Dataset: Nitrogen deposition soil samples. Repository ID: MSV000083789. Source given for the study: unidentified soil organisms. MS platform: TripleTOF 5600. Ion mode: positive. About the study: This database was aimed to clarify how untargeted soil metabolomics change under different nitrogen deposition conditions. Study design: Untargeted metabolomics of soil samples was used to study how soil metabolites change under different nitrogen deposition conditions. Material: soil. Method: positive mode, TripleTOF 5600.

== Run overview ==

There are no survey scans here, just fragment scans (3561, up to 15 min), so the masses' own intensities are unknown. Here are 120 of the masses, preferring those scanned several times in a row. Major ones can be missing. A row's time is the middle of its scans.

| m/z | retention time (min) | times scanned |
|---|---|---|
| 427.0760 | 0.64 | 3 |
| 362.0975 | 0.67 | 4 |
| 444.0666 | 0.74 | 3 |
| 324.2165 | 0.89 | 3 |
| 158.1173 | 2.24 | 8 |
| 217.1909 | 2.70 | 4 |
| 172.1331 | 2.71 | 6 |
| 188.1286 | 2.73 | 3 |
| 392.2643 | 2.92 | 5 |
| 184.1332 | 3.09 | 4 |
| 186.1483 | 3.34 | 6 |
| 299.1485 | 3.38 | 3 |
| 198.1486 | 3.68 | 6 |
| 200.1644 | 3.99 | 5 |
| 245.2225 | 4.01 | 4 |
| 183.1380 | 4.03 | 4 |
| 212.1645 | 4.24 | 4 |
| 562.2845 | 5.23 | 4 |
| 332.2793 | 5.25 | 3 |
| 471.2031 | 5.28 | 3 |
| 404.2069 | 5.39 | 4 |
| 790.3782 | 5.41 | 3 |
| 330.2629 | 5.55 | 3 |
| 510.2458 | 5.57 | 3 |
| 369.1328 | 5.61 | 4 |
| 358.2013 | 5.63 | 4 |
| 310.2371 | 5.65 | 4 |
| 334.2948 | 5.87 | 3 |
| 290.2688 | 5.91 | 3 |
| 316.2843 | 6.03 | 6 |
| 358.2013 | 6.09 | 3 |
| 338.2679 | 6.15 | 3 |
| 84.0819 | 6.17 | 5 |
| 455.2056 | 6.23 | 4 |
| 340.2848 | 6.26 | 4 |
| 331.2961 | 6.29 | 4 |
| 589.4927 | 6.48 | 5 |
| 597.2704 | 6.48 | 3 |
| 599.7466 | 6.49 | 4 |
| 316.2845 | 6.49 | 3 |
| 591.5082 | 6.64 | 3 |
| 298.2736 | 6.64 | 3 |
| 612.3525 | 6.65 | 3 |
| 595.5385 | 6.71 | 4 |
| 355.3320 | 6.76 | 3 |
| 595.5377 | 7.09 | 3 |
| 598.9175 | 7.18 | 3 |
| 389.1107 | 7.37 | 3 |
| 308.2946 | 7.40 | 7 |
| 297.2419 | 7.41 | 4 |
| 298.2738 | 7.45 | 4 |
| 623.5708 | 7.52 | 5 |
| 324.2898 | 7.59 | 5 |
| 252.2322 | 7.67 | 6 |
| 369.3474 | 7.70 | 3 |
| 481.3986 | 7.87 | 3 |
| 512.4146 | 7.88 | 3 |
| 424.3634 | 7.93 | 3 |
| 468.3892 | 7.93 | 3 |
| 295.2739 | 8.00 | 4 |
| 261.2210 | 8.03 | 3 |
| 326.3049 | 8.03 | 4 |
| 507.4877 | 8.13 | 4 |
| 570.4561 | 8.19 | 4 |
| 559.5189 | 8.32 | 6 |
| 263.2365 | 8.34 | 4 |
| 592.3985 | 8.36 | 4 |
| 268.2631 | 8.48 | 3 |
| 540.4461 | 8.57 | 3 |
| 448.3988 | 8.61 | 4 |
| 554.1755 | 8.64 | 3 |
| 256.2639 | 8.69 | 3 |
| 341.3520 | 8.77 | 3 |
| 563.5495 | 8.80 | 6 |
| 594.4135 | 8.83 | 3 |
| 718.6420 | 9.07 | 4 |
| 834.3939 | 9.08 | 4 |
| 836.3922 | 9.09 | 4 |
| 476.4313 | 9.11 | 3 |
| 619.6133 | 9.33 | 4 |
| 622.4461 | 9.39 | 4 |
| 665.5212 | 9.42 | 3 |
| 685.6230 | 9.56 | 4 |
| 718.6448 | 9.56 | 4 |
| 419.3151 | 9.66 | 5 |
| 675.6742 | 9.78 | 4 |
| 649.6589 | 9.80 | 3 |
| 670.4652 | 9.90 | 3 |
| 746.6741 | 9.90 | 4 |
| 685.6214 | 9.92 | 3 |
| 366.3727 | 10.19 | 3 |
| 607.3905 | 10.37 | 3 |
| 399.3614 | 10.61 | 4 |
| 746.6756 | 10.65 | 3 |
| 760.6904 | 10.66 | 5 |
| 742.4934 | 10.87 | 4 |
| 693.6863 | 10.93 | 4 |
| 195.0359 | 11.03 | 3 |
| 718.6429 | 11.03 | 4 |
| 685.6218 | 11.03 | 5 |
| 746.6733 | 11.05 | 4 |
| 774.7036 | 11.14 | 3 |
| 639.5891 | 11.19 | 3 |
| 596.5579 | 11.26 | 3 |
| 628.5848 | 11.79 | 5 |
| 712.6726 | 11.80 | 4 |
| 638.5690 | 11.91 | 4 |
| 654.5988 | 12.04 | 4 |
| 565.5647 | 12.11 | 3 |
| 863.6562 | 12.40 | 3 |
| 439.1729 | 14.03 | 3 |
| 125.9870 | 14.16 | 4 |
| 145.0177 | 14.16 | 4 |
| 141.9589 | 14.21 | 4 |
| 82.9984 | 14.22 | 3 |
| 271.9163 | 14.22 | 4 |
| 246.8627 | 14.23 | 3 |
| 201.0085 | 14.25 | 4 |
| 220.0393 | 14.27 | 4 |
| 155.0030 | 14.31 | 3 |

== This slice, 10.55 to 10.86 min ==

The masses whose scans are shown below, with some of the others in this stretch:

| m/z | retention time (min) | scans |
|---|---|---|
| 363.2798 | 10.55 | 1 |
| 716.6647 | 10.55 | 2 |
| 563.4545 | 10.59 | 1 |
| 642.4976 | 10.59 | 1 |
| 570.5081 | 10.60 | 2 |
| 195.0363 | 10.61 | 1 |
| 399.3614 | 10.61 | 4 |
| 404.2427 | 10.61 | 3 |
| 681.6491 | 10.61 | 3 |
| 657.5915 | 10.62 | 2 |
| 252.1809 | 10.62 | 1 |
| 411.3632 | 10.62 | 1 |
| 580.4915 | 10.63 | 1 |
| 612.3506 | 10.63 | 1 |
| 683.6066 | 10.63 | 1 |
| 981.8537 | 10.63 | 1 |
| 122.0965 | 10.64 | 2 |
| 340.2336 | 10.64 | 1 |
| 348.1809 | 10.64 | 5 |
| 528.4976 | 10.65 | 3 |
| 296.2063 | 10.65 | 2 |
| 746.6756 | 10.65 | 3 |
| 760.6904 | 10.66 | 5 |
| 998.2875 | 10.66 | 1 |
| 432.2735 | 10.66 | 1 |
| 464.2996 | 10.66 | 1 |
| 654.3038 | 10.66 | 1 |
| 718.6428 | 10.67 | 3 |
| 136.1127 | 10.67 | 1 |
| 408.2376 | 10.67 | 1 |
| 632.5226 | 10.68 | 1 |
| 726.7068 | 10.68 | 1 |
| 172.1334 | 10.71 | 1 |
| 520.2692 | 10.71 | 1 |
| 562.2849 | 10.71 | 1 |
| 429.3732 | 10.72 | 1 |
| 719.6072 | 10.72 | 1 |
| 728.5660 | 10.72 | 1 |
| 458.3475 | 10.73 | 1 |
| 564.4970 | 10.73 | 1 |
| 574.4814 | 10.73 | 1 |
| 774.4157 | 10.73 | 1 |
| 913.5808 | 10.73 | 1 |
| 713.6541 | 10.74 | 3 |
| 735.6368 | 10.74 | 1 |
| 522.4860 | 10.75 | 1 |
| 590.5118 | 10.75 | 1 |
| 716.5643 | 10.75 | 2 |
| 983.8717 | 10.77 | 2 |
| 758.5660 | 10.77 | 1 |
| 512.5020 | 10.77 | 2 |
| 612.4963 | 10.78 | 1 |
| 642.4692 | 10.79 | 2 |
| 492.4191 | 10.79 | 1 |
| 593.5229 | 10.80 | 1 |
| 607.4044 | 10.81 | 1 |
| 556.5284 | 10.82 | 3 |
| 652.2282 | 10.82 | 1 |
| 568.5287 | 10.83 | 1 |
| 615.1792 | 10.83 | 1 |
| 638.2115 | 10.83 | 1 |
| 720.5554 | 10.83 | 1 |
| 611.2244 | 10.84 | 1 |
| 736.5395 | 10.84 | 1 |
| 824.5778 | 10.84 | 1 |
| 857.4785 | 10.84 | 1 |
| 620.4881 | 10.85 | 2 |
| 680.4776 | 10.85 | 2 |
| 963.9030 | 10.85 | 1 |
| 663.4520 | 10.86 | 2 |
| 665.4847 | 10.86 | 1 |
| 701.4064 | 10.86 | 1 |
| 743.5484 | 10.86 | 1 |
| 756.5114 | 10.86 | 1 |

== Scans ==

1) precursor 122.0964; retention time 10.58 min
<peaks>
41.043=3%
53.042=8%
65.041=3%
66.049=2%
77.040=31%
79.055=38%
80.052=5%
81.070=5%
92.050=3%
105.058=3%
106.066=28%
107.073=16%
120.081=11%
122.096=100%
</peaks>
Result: C8H12N+; most likely C8H11N as [M+H]+. No structure assigned. (p = 0.99). Class: Pyridines and derivatives.
Fragment ions:
- 122.096 C8H12N+ (precursor)
- 106.066 C7H8N+ (CH4 lost)
- 92.050 C6H6N+ (C2H6 lost)
- 81.070 C6H9+ (C2H3N lost)
- 79.055 C6H7+ (C2H5N lost)
- 77.040 C6H5+ (C2H7N lost)
Structure candidates for C8H11N [M+H]+, most likely first:
- 2,4,6-Trimethylpyridine, Cc1cc(C)nc(C)c1, p=0.15
- 2,3,6-trimethylpyridine, Cc1ccc(C)c(C)n1, p=0.06
- 2,3,5-Trimethylpyridine, Cc1cnc(C)c(C)c1, p=0.04
- other, p=0.75

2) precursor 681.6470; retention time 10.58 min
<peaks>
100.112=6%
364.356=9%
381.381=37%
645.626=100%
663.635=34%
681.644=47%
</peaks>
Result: Ion formula C42H85N2O4+; adduct and structure open. (p = 0.98). Class: Fatty Acyls.
Fragment ions:
- 681.644 C42H85N2O4+ (precursor)
- 663.635 C42H83N2O3+ (H2O lost)
- 645.626 C42H81N2O2+ (2 H2O lost)
- 381.381 C24H49N2O+
- 364.356 C24H46NO+
- 100.112 C6H14N+

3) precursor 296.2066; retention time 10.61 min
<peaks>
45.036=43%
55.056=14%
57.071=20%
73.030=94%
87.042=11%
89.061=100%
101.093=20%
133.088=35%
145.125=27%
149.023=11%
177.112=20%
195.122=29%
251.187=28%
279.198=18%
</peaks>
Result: Ion formula C13H30NO6+; adduct and structure open. (p = 0.93).
Fragment ions:
- 251.187 C12H27O5+ (CH3NO lost)
- 195.122 C8H19O5+ (C5H11NO lost)
- 177.112 C8H17O4+ (C5H13NO2 lost)
- 89.061 C4H9O2+
- 73.030 C3H5O2+
- 57.071 C4H9+

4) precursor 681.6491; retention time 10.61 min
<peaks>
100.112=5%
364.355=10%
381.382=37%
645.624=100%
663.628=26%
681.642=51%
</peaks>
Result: C42H85N2O4+; most likely C42H84N2O4 as [M+H]+. No structure assigned. (p = 0.98). Class: Fatty Acyls.
Fragment ions:
- 681.642 C42H85N2O4+ (precursor)
- 645.624 C42H81N2O2+ (2 H2O lost)
- 381.382 C24H49N2O+
- 364.355 C24H46NO+
- 100.112 C6H14N+

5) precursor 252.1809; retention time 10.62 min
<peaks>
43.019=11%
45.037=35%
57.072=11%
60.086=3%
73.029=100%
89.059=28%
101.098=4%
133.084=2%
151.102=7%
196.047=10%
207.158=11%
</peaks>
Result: [M+NH4]+ of C11H22O5; best candidate, uncertain: 2-[2-(2-butoxyethoxy)ethoxy]ethyl formate, CCCCOCCOCCOCCOC=O. (p = 0.51). Class: Carboxylic acids and derivatives.
Fragment ions:
- 207.158 C10H23O4+ (CH3NO lost)
- 89.059 C4H9O2+ (C7H17NO3 lost)
- 73.029 C3H5O2+
- 43.019 C2H3O+
Structure candidates for C11H22O5 [M+NH4]+, most likely first:
- 2-[2-(2-butoxyethoxy)ethoxy]ethyl formate, CCCCOCCOCCOCCOC=O, p=0.51
- other, p=0.49

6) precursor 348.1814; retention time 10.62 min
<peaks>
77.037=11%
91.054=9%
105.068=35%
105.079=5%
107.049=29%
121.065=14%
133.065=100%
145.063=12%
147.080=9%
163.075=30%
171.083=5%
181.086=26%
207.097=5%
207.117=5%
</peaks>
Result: Ion formula C19H26NO5+; adduct and structure open. (p = 1.00).
Fragment ions:
- 207.117 C16H15+
- 181.086 C10H13O3+ (C9H13NO2 lost)
- 163.075 C10H11O2+ (C9H15NO3 lost)
- 147.080 C10H11O+
- 145.063 C10H9O+
- 133.065 C9H9O+
- 121.065 C8H9O+
- 107.049 C7H7O+
- 105.068 C8H9+
- 91.054 C7H7+
- 77.037 C6H5+

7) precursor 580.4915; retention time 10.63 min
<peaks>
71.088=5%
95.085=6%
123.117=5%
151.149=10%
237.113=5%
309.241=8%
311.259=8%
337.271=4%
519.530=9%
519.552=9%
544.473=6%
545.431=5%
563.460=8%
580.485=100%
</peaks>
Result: Neutral losses: 2 H2O to 544.473. By mass alone: 151.149 C11H19+.

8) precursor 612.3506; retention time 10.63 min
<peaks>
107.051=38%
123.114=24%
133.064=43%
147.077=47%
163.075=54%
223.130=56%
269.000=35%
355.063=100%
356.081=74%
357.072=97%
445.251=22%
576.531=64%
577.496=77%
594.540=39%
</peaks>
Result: No annotation.

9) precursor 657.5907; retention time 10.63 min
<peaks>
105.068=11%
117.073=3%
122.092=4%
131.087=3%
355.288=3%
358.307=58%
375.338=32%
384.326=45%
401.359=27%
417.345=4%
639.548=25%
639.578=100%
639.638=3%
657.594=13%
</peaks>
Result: C42H77N2O3+; most likely C42H76N2O3 as [M+H]+. No structure assigned. (p = 0.84). Class: Fatty Acyls.
Fragment ions:
- 657.594 C42H77N2O3+ (precursor)
- 639.578 C42H75N2O2+ (H2O lost)
- 384.326 C26H42NO+
- 375.338 C24H43N2O+
- 358.307 C24H40NO+
- 105.068 C8H9+

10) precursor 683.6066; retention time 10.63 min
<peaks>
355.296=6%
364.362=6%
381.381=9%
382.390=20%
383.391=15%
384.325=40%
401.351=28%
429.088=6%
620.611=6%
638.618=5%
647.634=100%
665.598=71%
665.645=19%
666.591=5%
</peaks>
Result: Ion formula probably C44H79N2O3+. This ion alone may not settle the call. (p = 0.81).
Fragment ions:
- 665.598 C44H77N2O2+ (H2O lost)
- 401.351 C26H45N2O+
- 384.325 C26H42NO+
- 383.391 C25H51O2+
- 381.381 C24H49N2O+

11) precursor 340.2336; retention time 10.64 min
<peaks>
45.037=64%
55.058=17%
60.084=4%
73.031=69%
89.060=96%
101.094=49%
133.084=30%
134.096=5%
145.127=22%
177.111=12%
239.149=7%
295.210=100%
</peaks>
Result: Ion formula probably C15H34NO7+. The call may need more than this one scan. Much of the strong signal is not assigned to this ion.

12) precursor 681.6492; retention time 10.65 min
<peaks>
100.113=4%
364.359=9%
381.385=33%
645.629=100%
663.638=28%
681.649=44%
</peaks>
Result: Ion formula C42H85N2O4+; adduct and structure open. (p = 0.98). Class: Fatty Acyls.
Fragment ions:
- 681.649 C42H85N2O4+ (precursor)
- 663.638 C42H83N2O3+ (H2O lost)
- 645.629 C42H81N2O2+ (2 H2O lost)
- 381.385 C24H49N2O+
- 364.359 C24H46NO+
- 100.113 C6H14N+

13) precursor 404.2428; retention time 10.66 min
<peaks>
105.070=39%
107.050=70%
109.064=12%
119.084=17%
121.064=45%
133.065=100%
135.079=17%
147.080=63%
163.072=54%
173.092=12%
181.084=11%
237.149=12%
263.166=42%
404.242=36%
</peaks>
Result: Ion formula C23H34NO5+; adduct and structure open. (p = 0.98).
Fragment ions:
- 404.242 C23H34NO5+ (precursor)
- 263.166 C16H23O3+ (C7H11NO2 lost)
- 237.149 C14H21O3+ (C9H13NO2 lost)
- 147.080 C10H11O+
- 133.065 C9H9O+
- 121.064 C8H9O+
- 119.084 C9H11+
- 109.064 C7H9O+
- 107.050 C7H7O+
- 105.070 C8H9+

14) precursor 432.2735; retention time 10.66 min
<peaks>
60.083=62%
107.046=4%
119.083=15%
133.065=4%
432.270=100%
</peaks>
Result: Ion formula probably C25H38NO5+. This ion alone may not settle the call.

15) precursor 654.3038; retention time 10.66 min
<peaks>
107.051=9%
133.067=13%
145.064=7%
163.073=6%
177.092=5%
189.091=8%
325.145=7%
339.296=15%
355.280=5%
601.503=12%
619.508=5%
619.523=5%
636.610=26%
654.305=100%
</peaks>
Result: No confident match or formula.

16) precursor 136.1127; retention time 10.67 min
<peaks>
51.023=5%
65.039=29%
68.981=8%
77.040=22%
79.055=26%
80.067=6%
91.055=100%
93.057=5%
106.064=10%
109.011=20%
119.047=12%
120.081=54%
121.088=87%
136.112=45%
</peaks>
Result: Ion formula C9H14N+; adduct and structure open. (p = 1.00).
Fragment ions:
- 136.112 C9H14N+ (precursor)
- 120.081 C8H10N+ (CH4 lost)
- 106.064 C7H8N+ (C2H6 lost)
- 91.055 C7H7+ (C2H7N lost)
- 79.055 C6H7+ (C3H7N lost)
- 77.040 C6H5+ (C3H9N lost)
- 65.039 C5H5+ (C4H9N lost)
- 51.023 C4H3+ (C5H11N lost)

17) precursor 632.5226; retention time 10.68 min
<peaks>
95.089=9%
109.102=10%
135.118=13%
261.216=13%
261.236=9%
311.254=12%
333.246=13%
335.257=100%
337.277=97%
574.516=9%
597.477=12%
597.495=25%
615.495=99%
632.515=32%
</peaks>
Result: Ion formula C39H70NO5+; adduct and structure open. (p = 1.00). Class: Glycerolipids.
Fragment ions:
- 615.495 C39H67O5+ (NH3 lost)
- 574.516 C37H68NO3+ (C2H2O2 lost)
- 335.257 C21H35O3+
- 135.118 C10H15+
- 109.102 C8H13+

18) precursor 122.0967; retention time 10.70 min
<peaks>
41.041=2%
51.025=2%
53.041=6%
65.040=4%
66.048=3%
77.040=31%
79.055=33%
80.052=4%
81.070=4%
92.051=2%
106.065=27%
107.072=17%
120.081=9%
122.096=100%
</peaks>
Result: C8H12N+; most likely C8H11N as [M+H]+. No structure assigned. (p = 0.99). Class: Pyridines and derivatives.
Fragment ions:
- 122.096 C8H12N+ (precursor)
- 106.065 C7H8N+ (CH4 lost)
- 92.051 C6H6N+ (C2H6 lost)
- 81.070 C6H9+ (C2H3N lost)
- 79.055 C6H7+ (C2H5N lost)
- 77.040 C6H5+ (C2H7N lost)
- 65.040 C5H5+ (C3H7N lost)
Structure candidates for C8H11N [M+H]+, most likely first:
- 2,4,6-Trimethylpyridine, Cc1cc(C)nc(C)c1, p=0.15
- 2,3,6-trimethylpyridine, Cc1ccc(C)c(C)n1, p=0.06
- 2,3,5-Trimethylpyridine, Cc1cnc(C)c(C)c1, p=0.04
- other, p=0.75

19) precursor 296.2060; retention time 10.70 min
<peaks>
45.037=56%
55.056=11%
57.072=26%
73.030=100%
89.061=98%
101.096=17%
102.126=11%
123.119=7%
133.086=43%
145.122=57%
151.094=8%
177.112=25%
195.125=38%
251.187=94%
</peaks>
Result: Ion formula C13H30NO6+; adduct and structure open. (p = 0.93).
Fragment ions:
- 251.187 C12H27O5+ (CH3NO lost)
- 177.112 C8H17O4+ (C5H13NO2 lost)
- 145.122 C8H17O2+ (C5H13NO4 lost)
- 133.086 C6H13O3+ (C7H17NO3 lost)
- 101.096 C6H13O+ (C7H17NO5 lost)
- 89.061 C4H9O2+
- 73.030 C3H5O2+

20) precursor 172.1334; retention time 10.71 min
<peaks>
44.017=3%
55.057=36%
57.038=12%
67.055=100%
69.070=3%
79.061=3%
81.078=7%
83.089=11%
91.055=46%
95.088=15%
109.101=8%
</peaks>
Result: Ion formula probably C9H18NO2+. The call may need more than this one scan. (p = 0.64).
Fragment ions:
- 109.101 C8H13+ (CH5NO2 lost)
- 91.055 C7H7+
- 67.055 C5H7+ (C4H11NO2 lost)

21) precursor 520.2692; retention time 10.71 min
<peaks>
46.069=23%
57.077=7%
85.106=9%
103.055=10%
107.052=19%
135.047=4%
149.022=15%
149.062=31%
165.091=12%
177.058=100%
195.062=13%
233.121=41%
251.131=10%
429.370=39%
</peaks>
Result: Ion formula probably C31H38NO6+. (p = 0.51).
Fragment ions:
- 165.091 C10H13O2+
- 149.022 C8H5O3+
- 103.055 C8H7+

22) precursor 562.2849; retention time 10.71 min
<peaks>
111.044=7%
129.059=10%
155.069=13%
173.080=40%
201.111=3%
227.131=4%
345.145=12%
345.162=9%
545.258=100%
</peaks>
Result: Ion formula probably C26H44NO12+. (p = 0.68).
Fragment ions:
- 545.258 C26H41O12+ (NH3 lost)
- 173.080 C8H13O4+
- 155.069 C8H11O3+
- 111.044 C6H7O2+

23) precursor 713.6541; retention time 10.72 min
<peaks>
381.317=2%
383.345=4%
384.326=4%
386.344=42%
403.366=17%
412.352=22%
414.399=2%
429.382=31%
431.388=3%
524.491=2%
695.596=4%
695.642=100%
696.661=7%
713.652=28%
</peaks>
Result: Ion formula probably C46H85N2O3+. (p = 0.61).
Fragment ions:
- 713.652 C46H85N2O3+ (precursor)
- 695.642 C46H83N2O2+ (H2O lost)
- 429.382 C28H49N2O+
- 403.366 C26H47N2O+
- 386.344 C26H44NO+
- 383.345 C26H43N2+

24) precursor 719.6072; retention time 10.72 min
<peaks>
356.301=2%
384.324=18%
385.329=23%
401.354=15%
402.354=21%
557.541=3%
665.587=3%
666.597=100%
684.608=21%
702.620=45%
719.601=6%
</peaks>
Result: Ion formula probably C42H84KN2O4+. This ion alone may not settle the call.

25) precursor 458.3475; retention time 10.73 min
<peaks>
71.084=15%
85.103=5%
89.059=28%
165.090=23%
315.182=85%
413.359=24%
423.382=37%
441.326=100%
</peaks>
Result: Ion formula C25H48NO6+; adduct and structure open.

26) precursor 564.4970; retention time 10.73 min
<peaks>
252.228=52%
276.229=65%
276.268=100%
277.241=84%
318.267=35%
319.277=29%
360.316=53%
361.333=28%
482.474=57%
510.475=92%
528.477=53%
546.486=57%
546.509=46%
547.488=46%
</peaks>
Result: Ion formula probably C35H66NO4+. (p = 0.71).
Fragment ions:
- 546.486 C35H64NO3+ (H2O lost)
- 528.477 C35H62NO2+ (2 H2O lost)
- 482.474 C34H60N+
- 361.333 C21H45O4+
- 318.267 C17H36NO4+
- 276.268 C19H34N+

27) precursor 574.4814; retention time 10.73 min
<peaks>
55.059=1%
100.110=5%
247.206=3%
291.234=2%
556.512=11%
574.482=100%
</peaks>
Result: Ion formula probably C34H65NNaO4+. This ion alone may not settle the call.

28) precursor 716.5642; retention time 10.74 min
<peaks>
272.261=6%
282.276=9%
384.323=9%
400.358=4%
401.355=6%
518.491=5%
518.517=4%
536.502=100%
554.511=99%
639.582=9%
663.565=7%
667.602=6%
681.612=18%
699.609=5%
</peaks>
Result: C40H78NO9+; most likely C40H77NO9 as [M+H]+. No structure assigned. (p = 0.76). Class: Sphingolipids.
Fragment ions:
- 554.511 C34H68NO4+ (C6H10O5 lost)
- 536.502 C34H66NO3+ (C6H12O6 lost)
- 518.491 C34H64NO2+ (C6H14O7 lost)
- 272.261 C16H34NO2+

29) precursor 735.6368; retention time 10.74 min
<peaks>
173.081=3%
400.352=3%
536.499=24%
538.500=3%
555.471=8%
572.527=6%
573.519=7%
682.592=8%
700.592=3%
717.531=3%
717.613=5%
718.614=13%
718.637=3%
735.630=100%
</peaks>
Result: Neutral losses: NH3 to 718.614. Formula candidates: C43H83N4O5+ 0.40.

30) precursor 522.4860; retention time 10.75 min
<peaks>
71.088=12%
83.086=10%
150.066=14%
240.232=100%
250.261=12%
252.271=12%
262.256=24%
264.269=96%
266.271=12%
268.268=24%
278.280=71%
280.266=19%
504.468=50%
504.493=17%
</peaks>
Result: Tentatively the lipid Cer 33:2;O2 (C33H63NO3, [M+H]+). (p = 0.53).
Fragment ions:
- 280.266 C18H34NO+
- 264.269 C18H34N+
- 252.271 C17H34N+
- 240.232 C15H30NO+
- 83.086 C6H11+

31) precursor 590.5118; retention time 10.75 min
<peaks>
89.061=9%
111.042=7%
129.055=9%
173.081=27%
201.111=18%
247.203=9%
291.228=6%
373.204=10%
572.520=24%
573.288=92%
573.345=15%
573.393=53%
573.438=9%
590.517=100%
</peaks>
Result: Ion formula C35H69NNaO4+; adduct and structure open. This ion alone may not settle the call.

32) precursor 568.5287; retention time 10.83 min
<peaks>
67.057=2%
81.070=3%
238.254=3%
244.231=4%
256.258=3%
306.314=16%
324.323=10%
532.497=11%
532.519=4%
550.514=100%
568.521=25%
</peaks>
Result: Tentatively the lipid Cer 35:1;O3 (C35H69NO4, [M+H]+). (p = 0.54).
Fragment ions:
- 550.514 C35H68NO3+ (H2O lost)
- 324.323 C21H42NO+
- 306.314 C21H40N+

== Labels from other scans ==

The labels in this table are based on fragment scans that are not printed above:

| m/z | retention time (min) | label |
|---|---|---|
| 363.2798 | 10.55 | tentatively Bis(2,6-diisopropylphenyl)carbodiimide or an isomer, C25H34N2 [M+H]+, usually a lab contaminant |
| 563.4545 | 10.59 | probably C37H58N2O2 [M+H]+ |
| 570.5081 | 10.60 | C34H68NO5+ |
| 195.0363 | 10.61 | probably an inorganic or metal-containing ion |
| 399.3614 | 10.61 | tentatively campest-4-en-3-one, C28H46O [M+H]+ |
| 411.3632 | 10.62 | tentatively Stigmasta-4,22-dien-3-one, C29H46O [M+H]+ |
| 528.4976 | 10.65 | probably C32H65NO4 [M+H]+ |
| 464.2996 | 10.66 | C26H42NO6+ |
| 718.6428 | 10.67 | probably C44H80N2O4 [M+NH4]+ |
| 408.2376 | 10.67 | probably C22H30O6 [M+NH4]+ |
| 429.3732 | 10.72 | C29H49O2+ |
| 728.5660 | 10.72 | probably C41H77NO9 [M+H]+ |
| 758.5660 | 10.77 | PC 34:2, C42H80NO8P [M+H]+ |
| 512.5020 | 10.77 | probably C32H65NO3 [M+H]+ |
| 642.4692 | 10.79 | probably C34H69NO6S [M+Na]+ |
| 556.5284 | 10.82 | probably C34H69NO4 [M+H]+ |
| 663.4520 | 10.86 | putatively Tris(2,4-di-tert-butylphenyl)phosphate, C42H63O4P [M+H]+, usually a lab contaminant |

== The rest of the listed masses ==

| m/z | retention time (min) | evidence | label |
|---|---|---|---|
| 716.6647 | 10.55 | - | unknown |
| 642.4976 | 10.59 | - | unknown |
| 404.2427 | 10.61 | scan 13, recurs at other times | C23H34NO5+ (perhaps background, or a peak's tail) |
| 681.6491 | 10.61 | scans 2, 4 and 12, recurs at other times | probably C42H84N2O4 [M+H]+ (perhaps background, or a peak's tail) |
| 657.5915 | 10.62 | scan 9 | probably C42H76N2O3 [M+H]+ |
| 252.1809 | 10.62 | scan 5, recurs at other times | tentatively 2-[2-(2-butoxyethoxy)ethoxy]ethyl formate, C11H22O5 [M+NH4]+, usually a lab contaminant (perhaps background, or a peak's tail) |
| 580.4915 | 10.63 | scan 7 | unknown |
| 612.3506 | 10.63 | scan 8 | unknown |
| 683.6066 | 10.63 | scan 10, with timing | probably [M+H-H2O]+ of the molecule that gives 718.6428 (C44H80N2O4) |
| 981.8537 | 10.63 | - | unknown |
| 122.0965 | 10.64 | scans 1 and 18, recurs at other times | probably C8H11N [M+H]+ (perhaps background, or a peak's tail) |
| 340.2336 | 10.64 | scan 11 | tentatively C15H34NO7+ (the spectrum may be mixed) |
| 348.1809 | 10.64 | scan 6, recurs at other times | C19H26NO5+ (perhaps background, or a peak's tail) |
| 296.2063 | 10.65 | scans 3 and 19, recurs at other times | C13H30NO6+ (perhaps background, or a peak's tail) |
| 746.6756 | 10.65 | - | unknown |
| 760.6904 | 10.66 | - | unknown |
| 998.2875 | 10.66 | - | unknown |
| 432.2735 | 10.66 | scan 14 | tentatively C25H38NO5+ |
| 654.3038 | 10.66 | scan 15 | unknown |
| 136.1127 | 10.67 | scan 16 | C9H14N+ |
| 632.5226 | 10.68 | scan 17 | C39H70NO5+ |
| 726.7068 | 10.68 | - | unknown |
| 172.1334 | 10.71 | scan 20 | tentatively C9H18NO2+ |
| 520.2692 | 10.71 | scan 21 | tentatively C31H38NO6+ |
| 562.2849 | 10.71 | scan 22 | tentatively C26H44NO12+ |
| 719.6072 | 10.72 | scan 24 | tentatively C42H84KN2O4+ |
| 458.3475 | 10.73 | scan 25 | probably C25H48NO6+ |
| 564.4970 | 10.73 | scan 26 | tentatively C35H66NO4+ |
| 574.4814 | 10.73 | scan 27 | tentatively C34H65NNaO4+ |
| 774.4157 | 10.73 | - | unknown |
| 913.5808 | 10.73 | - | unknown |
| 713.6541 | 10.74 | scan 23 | tentatively C46H85N2O3+ |
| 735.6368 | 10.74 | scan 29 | unknown |
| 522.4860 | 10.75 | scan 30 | tentatively Cer 33:2;O2, C33H63NO3 [M+H]+ |
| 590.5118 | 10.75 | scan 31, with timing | probably [M+Na]+ of the molecule that gives 568.5287 (tentatively Cer 35:1;O3) |
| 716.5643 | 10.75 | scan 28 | probably C40H77NO9 [M+H]+ |
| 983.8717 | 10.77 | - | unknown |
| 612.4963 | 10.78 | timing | probably [M+2Na-H]+ of the molecule that gives 568.5287 (tentatively Cer 35:1;O3) |
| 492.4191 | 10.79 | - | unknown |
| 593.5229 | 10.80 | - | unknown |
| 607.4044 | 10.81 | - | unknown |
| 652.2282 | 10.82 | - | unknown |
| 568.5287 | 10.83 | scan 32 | tentatively Cer 35:1;O3, C35H69NO4 [M+H]+ |
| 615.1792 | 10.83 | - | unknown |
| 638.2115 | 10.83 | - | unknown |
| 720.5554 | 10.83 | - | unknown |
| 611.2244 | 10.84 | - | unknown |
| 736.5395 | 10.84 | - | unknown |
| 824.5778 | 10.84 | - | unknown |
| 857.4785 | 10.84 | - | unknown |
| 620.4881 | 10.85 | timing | probably [M+H]+ of the molecule that gives 642.4692 (C34H69NO6S) |
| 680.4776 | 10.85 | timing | probably [M+NH4]+ of the molecule that gives 663.4520 (putatively Tris(2,4-di-tert-butylphenyl)phosphate), usually a lab contaminant |
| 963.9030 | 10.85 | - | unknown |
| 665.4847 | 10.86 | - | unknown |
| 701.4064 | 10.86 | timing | probably [M+K]+ of the molecule that gives 663.4520 (putatively Tris(2,4-di-tert-butylphenyl)phosphate), usually a lab contaminant |
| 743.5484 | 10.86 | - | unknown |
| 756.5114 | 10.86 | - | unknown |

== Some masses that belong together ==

- At 10.67 min, 2 masses probably come from one molecule, C44H80N2O4: 718.6428 [M+NH4]+ and 683.6066 [M+H-H2O]+.
- At 10.79 min, 2 masses probably come from one molecule, C34H69NO6S: 642.4692 [M+Na]+ and 620.4881 [M+H]+.
- At 10.83 min, 3 masses probably come from one molecule, tentatively Cer 35:1;O3 (C35H69NO4): 568.5287 [M+H]+, 590.5118 [M+Na]+ and 612.4963 [M+2Na-H]+.
- At 10.86 min, 3 masses probably come from one molecule, putatively Tris(2,4-di-tert-butylphenyl)phosphate (C42H63O4P), usually a lab contaminant: 663.4520 [M+H]+, 680.4776 [M+NH4]+ and 701.4064 [M+K]+.